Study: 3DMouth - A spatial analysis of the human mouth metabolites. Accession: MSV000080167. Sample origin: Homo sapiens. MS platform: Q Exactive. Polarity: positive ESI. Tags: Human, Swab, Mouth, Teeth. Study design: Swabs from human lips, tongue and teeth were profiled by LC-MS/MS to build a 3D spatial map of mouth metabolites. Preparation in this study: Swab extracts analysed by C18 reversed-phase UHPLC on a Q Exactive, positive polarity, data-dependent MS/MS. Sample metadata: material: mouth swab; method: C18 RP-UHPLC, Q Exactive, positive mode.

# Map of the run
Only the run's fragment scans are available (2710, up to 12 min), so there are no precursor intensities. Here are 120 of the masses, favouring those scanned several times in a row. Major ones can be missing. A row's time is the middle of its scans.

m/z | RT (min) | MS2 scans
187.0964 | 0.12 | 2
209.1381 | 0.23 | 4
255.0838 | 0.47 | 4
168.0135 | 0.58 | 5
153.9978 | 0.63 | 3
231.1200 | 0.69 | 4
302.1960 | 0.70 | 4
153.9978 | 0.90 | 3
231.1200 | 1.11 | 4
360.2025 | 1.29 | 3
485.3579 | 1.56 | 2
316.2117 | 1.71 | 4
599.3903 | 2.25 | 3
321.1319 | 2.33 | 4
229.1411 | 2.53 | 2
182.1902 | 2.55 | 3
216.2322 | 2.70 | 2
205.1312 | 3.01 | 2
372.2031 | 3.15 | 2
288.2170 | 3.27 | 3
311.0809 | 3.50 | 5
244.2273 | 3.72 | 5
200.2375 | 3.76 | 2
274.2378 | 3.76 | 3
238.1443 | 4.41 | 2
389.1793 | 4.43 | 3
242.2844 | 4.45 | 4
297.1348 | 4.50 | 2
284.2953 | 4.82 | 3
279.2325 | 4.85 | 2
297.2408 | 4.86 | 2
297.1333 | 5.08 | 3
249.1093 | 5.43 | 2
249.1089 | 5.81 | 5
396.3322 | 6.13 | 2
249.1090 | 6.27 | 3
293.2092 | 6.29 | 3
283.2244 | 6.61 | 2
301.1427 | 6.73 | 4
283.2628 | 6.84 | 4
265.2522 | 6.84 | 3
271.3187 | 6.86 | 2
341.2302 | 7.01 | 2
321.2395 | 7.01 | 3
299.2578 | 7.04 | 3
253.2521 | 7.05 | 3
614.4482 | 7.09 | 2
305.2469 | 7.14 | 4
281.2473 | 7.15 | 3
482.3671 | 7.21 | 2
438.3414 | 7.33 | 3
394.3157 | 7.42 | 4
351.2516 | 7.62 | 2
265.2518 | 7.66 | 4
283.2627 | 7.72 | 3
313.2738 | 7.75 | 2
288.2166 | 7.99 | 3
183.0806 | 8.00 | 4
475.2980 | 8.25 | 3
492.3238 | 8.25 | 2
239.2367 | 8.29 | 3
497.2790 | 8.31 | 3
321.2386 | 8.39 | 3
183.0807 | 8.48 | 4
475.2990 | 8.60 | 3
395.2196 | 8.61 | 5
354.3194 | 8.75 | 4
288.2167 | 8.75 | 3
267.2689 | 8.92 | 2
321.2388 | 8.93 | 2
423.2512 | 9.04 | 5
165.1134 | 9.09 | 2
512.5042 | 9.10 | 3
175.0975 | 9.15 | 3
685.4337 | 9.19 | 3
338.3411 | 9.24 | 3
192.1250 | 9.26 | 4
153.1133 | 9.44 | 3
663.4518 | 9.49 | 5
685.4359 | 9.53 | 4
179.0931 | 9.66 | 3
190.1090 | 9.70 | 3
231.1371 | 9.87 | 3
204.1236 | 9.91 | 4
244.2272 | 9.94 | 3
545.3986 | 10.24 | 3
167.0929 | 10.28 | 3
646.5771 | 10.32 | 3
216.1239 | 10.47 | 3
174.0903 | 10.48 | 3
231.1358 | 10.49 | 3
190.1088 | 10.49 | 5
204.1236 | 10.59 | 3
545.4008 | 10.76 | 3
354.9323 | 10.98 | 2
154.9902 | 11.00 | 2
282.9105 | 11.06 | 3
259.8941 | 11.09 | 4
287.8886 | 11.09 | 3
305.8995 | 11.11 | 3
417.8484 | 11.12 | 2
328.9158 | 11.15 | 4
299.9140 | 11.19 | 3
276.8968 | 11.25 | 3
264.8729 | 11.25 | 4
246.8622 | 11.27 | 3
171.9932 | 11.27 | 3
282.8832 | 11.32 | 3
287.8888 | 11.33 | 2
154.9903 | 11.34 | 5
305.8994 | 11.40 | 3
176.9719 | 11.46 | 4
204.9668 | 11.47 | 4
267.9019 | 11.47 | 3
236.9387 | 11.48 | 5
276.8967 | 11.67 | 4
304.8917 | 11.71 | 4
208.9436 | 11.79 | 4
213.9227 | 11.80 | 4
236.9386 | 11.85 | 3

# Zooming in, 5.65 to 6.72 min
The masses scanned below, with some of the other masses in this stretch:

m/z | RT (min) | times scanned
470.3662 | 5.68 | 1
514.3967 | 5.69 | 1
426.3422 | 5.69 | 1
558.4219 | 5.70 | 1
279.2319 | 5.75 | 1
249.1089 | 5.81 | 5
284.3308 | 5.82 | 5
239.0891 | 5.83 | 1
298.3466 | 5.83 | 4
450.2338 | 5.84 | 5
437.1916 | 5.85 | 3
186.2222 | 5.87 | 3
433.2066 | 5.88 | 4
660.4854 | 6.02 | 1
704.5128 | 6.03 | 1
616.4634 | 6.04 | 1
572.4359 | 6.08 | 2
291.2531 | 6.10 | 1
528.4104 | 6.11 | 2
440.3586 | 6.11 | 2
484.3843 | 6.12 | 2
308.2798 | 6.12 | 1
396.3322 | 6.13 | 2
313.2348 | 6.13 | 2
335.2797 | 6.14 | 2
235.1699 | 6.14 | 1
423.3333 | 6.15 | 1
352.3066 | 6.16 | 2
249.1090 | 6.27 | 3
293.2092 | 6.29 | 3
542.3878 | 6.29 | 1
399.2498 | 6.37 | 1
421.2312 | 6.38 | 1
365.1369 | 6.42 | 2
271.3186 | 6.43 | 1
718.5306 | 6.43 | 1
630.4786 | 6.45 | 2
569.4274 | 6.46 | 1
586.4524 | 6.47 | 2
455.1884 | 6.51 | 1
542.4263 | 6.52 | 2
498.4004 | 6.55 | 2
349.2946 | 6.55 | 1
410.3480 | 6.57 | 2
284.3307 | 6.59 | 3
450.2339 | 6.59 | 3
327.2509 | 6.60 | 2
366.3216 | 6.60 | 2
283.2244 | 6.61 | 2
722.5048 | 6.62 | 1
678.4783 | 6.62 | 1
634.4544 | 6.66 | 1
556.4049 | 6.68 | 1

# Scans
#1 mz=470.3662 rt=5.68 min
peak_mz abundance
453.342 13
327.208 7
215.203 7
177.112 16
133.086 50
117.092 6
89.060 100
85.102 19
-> Tentatively CCCCCCCCCOCCOCCOCCOCCOCCOCCOCCO (C23H48O8, [M+NH4]+). (p = 0.62). Likely class: Organooxygen compounds.
Peaks: 453.342: C23H49O8+ (NH3 lost); 215.203: C13H27O2+; 177.112: C8H17O4+; 133.086: C6H13O3+; 117.092: C6H13O2+; 89.060: C4H9O2+; 85.102: C6H13+
Ranked candidates for C23H48O8 [M+NH4]+: CCCCCCCCCOCCOCCOCCOCCOCCOCCOCCO 62%; not listed 38%

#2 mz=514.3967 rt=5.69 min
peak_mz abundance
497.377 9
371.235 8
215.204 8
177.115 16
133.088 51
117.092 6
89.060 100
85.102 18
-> Tentatively CCCCCCCCCOCCOCCOCCOCCOCCOCCOCCOCCO (C25H52O9, [M+NH4]+). (p = 0.64). Likely class: Organooxygen compounds.
Peaks: 215.204: C13H27O2+; 177.115: C8H17O4+; 133.088: C6H13O3+; 117.092: C6H13O2+; 89.060: C4H9O2+; 85.102: C6H13+
Ranked candidates for C25H52O9 [M+NH4]+: CCCCCCCCCOCCOCCOCCOCCOCCOCCOCCOCCO 64%; not listed 36%

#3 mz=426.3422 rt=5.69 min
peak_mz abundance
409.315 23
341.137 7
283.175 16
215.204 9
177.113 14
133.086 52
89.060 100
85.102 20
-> Tentatively CCCCCCCCCOCCOCCOCCOCCOCCOCCO (C21H44O7, [M+NH4]+). (p = 0.65). Likely class: Organooxygen compounds.
Peaks: 409.315: C21H45O7+ (NH3 lost); 283.175: C12H27O7+; 215.204: C13H27O2+; 177.113: C8H17O4+; 133.086: C6H13O3+; 89.060: C4H9O2+; 85.102: C6H13+
Ranked candidates for C21H44O7 [M+NH4]+: CCCCCCCCCOCCOCCOCCOCCOCCOCCO 65%; not listed 35%

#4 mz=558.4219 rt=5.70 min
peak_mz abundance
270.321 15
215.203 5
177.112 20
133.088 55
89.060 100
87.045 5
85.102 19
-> Tentatively CCCCCCCCCOCCOCCOCCOCCOCCOCCOCCOCCOCCO (C27H56O10, [M+NH4]+). (p = 0.68). Likely class: Organooxygen compounds.
Peaks: 215.203: C13H27O2+; 177.112: C8H17O4+; 133.088: C6H13O3+; 89.060: C4H9O2+; 87.045: C4H7O2+; 85.102: C6H13+
Ranked candidates for C27H56O10 [M+NH4]+: CCCCCCCCCOCCOCCOCCOCCOCCOCCOCCOCCOCCO 68%; not listed 32%

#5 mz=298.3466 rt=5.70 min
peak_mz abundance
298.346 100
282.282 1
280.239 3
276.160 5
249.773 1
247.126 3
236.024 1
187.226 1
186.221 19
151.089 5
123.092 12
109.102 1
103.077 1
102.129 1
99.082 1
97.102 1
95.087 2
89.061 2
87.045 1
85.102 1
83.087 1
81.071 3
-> The ion is C20H44N+. This scan alone may not settle the call.

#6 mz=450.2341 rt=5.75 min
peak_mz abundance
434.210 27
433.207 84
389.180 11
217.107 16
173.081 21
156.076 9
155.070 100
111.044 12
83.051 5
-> [M+NH4]+ of C20H32O10, probably 1,4,7,14,17,20-hexaoxacyclohexacosane-8,13,21,26-tetrone, O=C1CCCCC(=O)OCCOCCOC(=O)CCCCC(=O)OCCOCCO1. (p = 0.74). Likely class: Carboxylic acids and derivatives.
Peaks: 433.207: C20H33O10+ (NH3 lost); 389.180: C18H29O9+ (C2H7NO lost); 217.107: C10H17O5+; 173.081: C8H13O4+; 155.070: C8H11O3+; 111.044: C6H7O2+; 83.051: C5H7O+
Ranked candidates for C20H32O10 [M+NH4]+: 1,4,7,14,17,20-hexaoxacyclohexacosane-8,13,21,26-tetrone, O=C1CCCCC(=O)OCCOCCOC(=O)CCCCC(=O)OCCOCCO1 74%; not listed 26%

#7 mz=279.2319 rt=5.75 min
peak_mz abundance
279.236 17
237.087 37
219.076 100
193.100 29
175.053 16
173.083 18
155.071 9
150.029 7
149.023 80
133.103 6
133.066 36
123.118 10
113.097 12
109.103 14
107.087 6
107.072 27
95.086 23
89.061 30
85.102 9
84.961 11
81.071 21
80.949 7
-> Tentative composition C18H31O2+. This scan alone may not settle the call. Much of the strong signal is not assigned to this ion.

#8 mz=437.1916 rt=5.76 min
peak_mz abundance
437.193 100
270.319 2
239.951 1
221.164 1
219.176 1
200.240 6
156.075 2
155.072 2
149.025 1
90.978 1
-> Tentative composition C24H30NaO6+. This scan alone may not settle the call.

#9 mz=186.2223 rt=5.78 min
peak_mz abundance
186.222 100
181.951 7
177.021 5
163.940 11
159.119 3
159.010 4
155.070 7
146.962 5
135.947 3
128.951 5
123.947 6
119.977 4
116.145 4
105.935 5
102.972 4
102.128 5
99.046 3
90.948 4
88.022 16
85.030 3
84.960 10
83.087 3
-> The ion is C12H28N+. May be an in-source fragment.

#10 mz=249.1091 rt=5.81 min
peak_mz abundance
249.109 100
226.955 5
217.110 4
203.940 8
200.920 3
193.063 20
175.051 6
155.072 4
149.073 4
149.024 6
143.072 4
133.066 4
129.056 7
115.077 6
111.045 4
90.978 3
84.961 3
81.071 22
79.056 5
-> Tentative composition C12H18NaO4+. This scan alone may not settle the call. (p = 0.77).
Peaks: 249.109: precursor; 155.072: C8H11O3+ (C4H7NaO lost); 143.072: C7H11O3+; 133.066: C9H9O+; 129.056: C6H9O3+; 115.077: C6H11O2+; 111.045: C6H7O2+; 90.978: C3NaO2+; 81.071: C6H9+; 79.056: C6H7+

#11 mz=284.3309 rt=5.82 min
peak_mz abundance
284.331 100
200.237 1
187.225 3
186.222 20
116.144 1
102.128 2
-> Tentative composition C19H42N+. (p = 0.77).
Peaks: 284.331: precursor; 200.237: C13H30N+ (C6H12 lost); 186.222: C12H28N+ (C7H14 lost); 116.144: C7H18N+; 102.128: C6H16N+

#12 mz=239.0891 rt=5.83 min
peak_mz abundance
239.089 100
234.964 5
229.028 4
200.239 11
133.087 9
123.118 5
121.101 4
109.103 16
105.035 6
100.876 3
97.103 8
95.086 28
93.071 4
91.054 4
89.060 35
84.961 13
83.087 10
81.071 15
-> Tentatively Lactone G (AA-DEG), O=C1CCCCC(=O)OCCOCCO1 (C10H16O5, [M+Na]+). This ion alone may not settle the call. (p = 0.58).
Peaks: 239.089: precursor; 133.087: C6H13O3+; 121.101: C9H13+; 109.103: C8H13+; 105.035: C7H5O+; 97.103: C7H13+; 95.086: C7H11+; 93.071: C7H9+; 91.054: C7H7+; 89.060: C4H9O2+; 83.087: C6H11+; 81.071: C6H9+

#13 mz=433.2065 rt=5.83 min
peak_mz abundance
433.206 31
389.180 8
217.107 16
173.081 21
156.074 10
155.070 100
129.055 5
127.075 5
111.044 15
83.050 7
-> Tentatively 1,4,7,14,17,20-hexaoxacyclohexacosane-8,13,21,26-tetrone, O=C1CCCCC(=O)OCCOCCOC(=O)CCCCC(=O)OCCOCCO1 (C20H32O10, [M+H]+). (p = 0.67).
Peaks: 433.206: precursor; 389.180: C18H29O9+ (C2H4O lost); 217.107: C10H17O5+; 173.081: C8H13O4+; 155.070: C8H11O3+; 129.055: C6H9O3+; 127.075: C7H11O2+; 111.044: C6H7O2+; 83.050: C5H7O+
Ranked candidates for C20H32O10 [M+H]+: 1,4,7,14,17,20-hexaoxacyclohexacosane-8,13,21,26-tetrone, O=C1CCCCC(=O)OCCOCCOC(=O)CCCCC(=O)OCCOCCO1 67%; not listed 33%

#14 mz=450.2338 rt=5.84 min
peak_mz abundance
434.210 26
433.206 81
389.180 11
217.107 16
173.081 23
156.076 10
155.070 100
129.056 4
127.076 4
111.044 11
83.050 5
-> [M+NH4]+ of C20H32O10, probably 1,4,7,14,17,20-hexaoxacyclohexacosane-8,13,21,26-tetrone, O=C1CCCCC(=O)OCCOCCOC(=O)CCCCC(=O)OCCOCCO1. (p = 0.74).
Peaks: 433.206: C20H33O10+ (NH3 lost); 389.180: C18H29O9+ (C2H7NO lost); 217.107: C10H17O5+; 173.081: C8H13O4+; 155.070: C8H11O3+; 129.056: C6H9O3+; 127.076: C7H11O2+; 111.044: C6H7O2+; 83.050: C5H7O+
Ranked candidates for C20H32O10 [M+NH4]+: 1,4,7,14,17,20-hexaoxacyclohexacosane-8,13,21,26-tetrone, O=C1CCCCC(=O)OCCOCCOC(=O)CCCCC(=O)OCCOCCO1 74%; not listed 26%

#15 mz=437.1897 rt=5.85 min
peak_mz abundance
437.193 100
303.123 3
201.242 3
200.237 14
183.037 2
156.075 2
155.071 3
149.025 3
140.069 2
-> Tentative composition C24H30NaO6+. This scan alone may not settle the call.

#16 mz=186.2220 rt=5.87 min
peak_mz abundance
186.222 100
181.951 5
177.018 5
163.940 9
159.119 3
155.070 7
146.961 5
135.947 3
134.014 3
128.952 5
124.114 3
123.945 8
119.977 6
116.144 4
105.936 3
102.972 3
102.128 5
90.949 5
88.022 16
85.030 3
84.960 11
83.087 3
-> The ion is C12H28N+. May be an in-source fragment.

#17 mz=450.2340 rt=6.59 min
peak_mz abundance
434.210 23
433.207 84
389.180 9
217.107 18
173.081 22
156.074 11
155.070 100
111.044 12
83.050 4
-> [M+NH4]+ of C20H32O10, probably 1,4,7,14,17,20-hexaoxacyclohexacosane-8,13,21,26-tetrone, O=C1CCCCC(=O)OCCOCCOC(=O)CCCCC(=O)OCCOCCO1. (p = 0.74). Likely class: Carboxylic acids and derivatives.
Peaks: 433.207: C20H33O10+ (NH3 lost); 389.180: C18H29O9+ (C2H7NO lost); 217.107: C10H17O5+; 173.081: C8H13O4+; 155.070: C8H11O3+; 111.044: C6H7O2+; 83.050: C5H7O+
Ranked candidates for C20H32O10 [M+NH4]+: 1,4,7,14,17,20-hexaoxacyclohexacosane-8,13,21,26-tetrone, O=C1CCCCC(=O)OCCOCCOC(=O)CCCCC(=O)OCCOCCO1 74%; not listed 26%

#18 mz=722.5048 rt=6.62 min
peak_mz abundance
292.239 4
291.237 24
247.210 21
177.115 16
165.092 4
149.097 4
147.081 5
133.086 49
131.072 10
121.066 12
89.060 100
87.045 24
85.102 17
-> Tentatively CCCCCCCCCc1ccc(OCCOCCOCCOCCOCCOCCOCCOCCOCCOCCOCCO)cc1 or a related isomer (C37H68O12, [M+NH4]+). (p = 0.52). Likely class: Phenol ethers.
Peaks: 177.115: C8H17O4+; 165.092: C10H13O2+; 149.097: C10H13O+; 147.081: C10H11O+; 133.086: C6H13O3+; 131.072: C6H11O3+; 121.066: C8H9O+; 89.060: C4H9O2+; 87.045: C4H7O2+; 85.102: C6H13+
Ranked candidates for C37H68O12 [M+NH4]+: CCCCCCCCCc1ccc(OCCOCCOCCOCCOCCOCCOCCOCCOCCOCCOCCO)cc1 34%; CCCCCCC(C)(C)c1ccc(OCCOCCOCCOCCOCCOCCOCCOCCOCCOCCOCCO)cc1 9%; CCC(C)CCC(CC)c1ccc(OCCOCCOCCOCCOCCOCCOCCOCCOCCOCCOCCO)cc1 4%; not listed 53%

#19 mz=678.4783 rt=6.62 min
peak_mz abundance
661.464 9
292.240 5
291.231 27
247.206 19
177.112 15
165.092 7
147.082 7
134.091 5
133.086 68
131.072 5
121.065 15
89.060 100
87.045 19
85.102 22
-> Tentatively CCCCCCCCCc1ccc(OCCOCCOCCOCCOCCOCCOCCOCCOCCOCCO)cc1 or a related isomer (C35H64O11, [M+NH4]+). (p = 0.52). Likely class: Phenol ethers.
Peaks: 291.231: C19H31O2+; 247.206: C17H27O+; 177.112: C8H17O4+; 165.092: C10H13O2+; 147.082: C10H11O+; 133.086: C6H13O3+; 131.072: C6H11O3+; 121.065: C8H9O+; 89.060: C4H9O2+; 87.045: C4H7O2+; 85.102: C6H13+
Ranked candidates for C35H64O11 [M+NH4]+: CCCCCCCCCc1ccc(OCCOCCOCCOCCOCCOCCOCCOCCOCCOCCO)cc1 18%; CCCCCCC(C)(C)c1ccc(OCCOCCOCCOCCOCCOCCOCCOCCOCCOCCO)cc1 14%; CC(C)CC(C)CC(C)c1ccc(OCCOCCOCCOCCOCCOCCOCCOCCOCCOCCO)cc1 6%; not listed 62%

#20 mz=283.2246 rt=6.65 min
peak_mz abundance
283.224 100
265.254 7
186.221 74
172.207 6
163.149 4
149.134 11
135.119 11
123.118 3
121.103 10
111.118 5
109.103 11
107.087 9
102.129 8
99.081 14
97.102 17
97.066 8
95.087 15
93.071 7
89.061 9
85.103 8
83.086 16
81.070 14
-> Tentative composition C15H32NaO3+. This ion alone may not settle the call. (p = 0.86).
Peaks: 283.224: precursor; 163.149: C12H19+; 149.134: C11H17+; 135.119: C10H15+; 123.118: C9H15+; 121.103: C9H13+; 111.118: C8H15+; 109.103: C8H13+; 107.087: C8H11+; 99.081: C6H11O+; 97.102: C7H13+; 97.066: C6H9O+; 95.087: C7H11+; 93.071: C7H9+; 85.103: C6H13+; 83.086: C6H11+; 81.070: C6H9+

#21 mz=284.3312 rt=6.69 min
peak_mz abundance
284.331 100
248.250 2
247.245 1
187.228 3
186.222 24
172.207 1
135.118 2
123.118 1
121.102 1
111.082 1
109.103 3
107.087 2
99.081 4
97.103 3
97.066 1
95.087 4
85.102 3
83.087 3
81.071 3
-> The ion is C19H42N+. (p = 0.91). Likely class: Organonitrogen compounds. This scan alone may not settle the call.
Peaks: 284.331: precursor; 186.222: C12H28N+ (C7H14 lost); 172.207: C11H26N+; 97.103: C7H13+; 85.102: C6H13+; 83.087: C6H11+

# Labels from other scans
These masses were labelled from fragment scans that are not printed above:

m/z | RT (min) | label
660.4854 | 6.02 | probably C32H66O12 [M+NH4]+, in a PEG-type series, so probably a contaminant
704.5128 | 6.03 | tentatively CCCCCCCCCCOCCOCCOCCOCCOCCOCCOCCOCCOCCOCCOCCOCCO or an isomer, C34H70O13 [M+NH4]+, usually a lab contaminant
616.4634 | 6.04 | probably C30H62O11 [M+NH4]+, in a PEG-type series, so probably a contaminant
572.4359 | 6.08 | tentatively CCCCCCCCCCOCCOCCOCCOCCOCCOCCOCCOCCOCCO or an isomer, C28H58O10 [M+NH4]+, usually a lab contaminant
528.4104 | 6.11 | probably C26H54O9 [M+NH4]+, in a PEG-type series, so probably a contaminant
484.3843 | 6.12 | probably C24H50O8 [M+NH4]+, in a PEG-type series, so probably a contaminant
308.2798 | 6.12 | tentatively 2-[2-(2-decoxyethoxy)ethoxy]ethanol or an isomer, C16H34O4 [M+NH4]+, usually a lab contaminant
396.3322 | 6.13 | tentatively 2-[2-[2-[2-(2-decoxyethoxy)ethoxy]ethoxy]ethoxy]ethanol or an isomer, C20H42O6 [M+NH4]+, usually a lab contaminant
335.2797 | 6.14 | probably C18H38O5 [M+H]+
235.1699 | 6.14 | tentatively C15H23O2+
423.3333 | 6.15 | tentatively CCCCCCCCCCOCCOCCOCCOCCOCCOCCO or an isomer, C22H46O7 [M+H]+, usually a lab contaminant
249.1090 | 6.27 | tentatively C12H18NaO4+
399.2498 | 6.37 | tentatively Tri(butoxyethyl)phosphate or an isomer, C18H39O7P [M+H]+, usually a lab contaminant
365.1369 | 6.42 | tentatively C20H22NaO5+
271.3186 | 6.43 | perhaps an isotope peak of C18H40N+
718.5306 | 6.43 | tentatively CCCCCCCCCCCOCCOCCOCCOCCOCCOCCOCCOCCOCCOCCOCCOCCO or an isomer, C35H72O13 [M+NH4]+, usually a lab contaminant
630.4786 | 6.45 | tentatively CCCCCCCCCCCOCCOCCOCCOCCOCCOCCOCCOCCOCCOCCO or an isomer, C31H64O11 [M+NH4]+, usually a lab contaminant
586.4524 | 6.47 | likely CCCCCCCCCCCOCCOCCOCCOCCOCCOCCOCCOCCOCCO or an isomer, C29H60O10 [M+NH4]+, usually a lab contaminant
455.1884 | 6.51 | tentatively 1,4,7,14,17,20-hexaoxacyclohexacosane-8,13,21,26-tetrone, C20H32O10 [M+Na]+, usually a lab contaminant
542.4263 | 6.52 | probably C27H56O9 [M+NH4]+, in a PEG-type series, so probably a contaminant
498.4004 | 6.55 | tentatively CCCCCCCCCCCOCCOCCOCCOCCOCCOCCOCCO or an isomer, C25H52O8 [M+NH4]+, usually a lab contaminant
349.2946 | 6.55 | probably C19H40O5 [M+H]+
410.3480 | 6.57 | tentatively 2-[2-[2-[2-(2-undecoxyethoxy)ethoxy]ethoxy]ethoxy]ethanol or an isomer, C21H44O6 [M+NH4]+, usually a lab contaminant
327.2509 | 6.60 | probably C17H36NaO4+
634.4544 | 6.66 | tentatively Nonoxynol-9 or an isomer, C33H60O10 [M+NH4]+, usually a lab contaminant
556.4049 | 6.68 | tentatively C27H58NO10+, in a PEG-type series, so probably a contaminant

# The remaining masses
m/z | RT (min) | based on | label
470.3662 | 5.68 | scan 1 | tentatively CCCCCCCCCOCCOCCOCCOCCOCCOCCOCCO, C23H48O8 [M+NH4]+, usually a lab contaminant
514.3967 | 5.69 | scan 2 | tentatively CCCCCCCCCOCCOCCOCCOCCOCCOCCOCCOCCO, C25H52O9 [M+NH4]+, usually a lab contaminant
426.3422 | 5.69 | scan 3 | tentatively CCCCCCCCCOCCOCCOCCOCCOCCOCCO, C21H44O7 [M+NH4]+, usually a lab contaminant
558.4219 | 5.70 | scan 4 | tentatively CCCCCCCCCOCCOCCOCCOCCOCCOCCOCCOCCOCCO, C27H56O10 [M+NH4]+, usually a lab contaminant
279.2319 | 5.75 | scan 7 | tentatively C18H31O2+ (the spectrum may be mixed)
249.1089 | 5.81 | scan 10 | tentatively C12H18NaO4+
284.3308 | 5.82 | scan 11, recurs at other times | tentatively C19H42N+ (perhaps background, or a peak's tail)
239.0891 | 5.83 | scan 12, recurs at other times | tentatively Lactone G (AA-DEG), C10H16O5 [M+Na]+, usually a lab contaminant (perhaps background, or a peak's tail)
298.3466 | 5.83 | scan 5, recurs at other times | probably C20H44N+ (perhaps background, or a peak's tail)
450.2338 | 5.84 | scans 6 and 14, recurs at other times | likely 1,4,7,14,17,20-hexaoxacyclohexacosane-8,13,21,26-tetrone, C20H32O10 [M+NH4]+, usually a lab contaminant (perhaps background, or a peak's tail)
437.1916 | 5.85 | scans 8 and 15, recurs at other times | tentatively C24H30NaO6+ (perhaps background, or a peak's tail)
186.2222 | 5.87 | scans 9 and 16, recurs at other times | probably C12H28N+ (perhaps background, or a peak's tail)
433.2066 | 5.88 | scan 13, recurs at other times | tentatively 1,4,7,14,17,20-hexaoxacyclohexacosane-8,13,21,26-tetrone, C20H32O10 [M+H]+, usually a lab contaminant (perhaps background, or a peak's tail)
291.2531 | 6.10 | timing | probably [M+H]+ of the molecule that gives 308.2798 (tentatively 2-[2-(2-decoxyethoxy)ethoxy]ethanol or an isomer), usually a lab contaminant
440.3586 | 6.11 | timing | probably [M+NH4]+ of the molecule that gives 423.3333 (tentatively CCCCCCCCCCOCCOCCOCCOCCOCCOCCO or an isomer), usually a lab contaminant
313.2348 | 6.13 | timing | probably [M+Na]+ of the molecule that gives 308.2798 (tentatively 2-[2-(2-decoxyethoxy)ethoxy]ethanol or an isomer), usually a lab contaminant
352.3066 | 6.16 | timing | probably [M+NH4]+ of the molecule that gives 335.2797 (C18H38O5)
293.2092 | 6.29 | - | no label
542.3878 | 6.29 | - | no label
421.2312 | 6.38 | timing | probably [M+Na]+ of the molecule that gives 399.2498 (tentatively Tri(butoxyethyl)phosphate or an isomer), usually a lab contaminant
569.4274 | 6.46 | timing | probably [M+H]+ of the molecule that gives 586.4524 (likely CCCCCCCCCCCOCCOCCOCCOCCOCCOCCOCCOCCOCCO or an isomer), usually a lab contaminant
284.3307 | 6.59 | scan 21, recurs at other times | probably C19H42N+ (perhaps background, or a peak's tail)
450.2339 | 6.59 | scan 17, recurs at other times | likely 1,4,7,14,17,20-hexaoxacyclohexacosane-8,13,21,26-tetrone, C20H32O10 [M+NH4]+, usually a lab contaminant (perhaps background, or a peak's tail)
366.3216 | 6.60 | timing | probably [M+NH4]+ of the molecule that gives 349.2946 (C19H40O5)
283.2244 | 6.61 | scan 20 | tentatively C15H32NaO3+
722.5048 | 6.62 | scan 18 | tentatively CCCCCCCCCc1ccc(OCCOCCOCCOCCOCCOCCOCCOCCOCCOCCOCCO)cc1 or an isomer, C37H68O12 [M+NH4]+, usually a lab contaminant
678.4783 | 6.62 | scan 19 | tentatively CCCCCCCCCc1ccc(OCCOCCOCCOCCOCCOCCOCCOCCOCCOCCO)cc1 or an isomer, C35H64O11 [M+NH4]+, usually a lab contaminant

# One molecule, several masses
- At 6.12 min, 3 masses probably come from one molecule, tentatively 2-[2-(2-decoxyethoxy)ethoxy]ethanol or an isomer (C16H34O4), usually a lab contaminant: 308.2798 [M+NH4]+, 291.2531 [M+H]+ and 313.2348 [M+Na]+.
- At 6.14 min, 2 masses probably come from one molecule, C18H38O5: 335.2797 [M+H]+ and 352.3066 [M+NH4]+.
- At 6.15 min, 2 masses probably come from one molecule, tentatively CCCCCCCCCCOCCOCCOCCOCCOCCOCCO or an isomer (C22H46O7), usually a lab contaminant: 423.3333 [M+H]+ and 440.3586 [M+NH4]+.
- At 6.37 min, 2 masses probably come from one molecule, tentatively Tri(butoxyethyl)phosphate or an isomer (C18H39O7P), usually a lab contaminant: 399.2498 [M+H]+ and 421.2312 [M+Na]+.
- At 6.47 min, 2 masses probably come from one molecule, likely CCCCCCCCCCCOCCOCCOCCOCCOCCOCCOCCOCCOCCO or an isomer (C29H60O10), usually a lab contaminant: 586.4524 [M+NH4]+ and 569.4274 [M+H]+.
- At 6.55 min, 2 masses probably come from one molecule, C19H40O5: 349.2946 [M+H]+ and 366.3216 [M+NH4]+.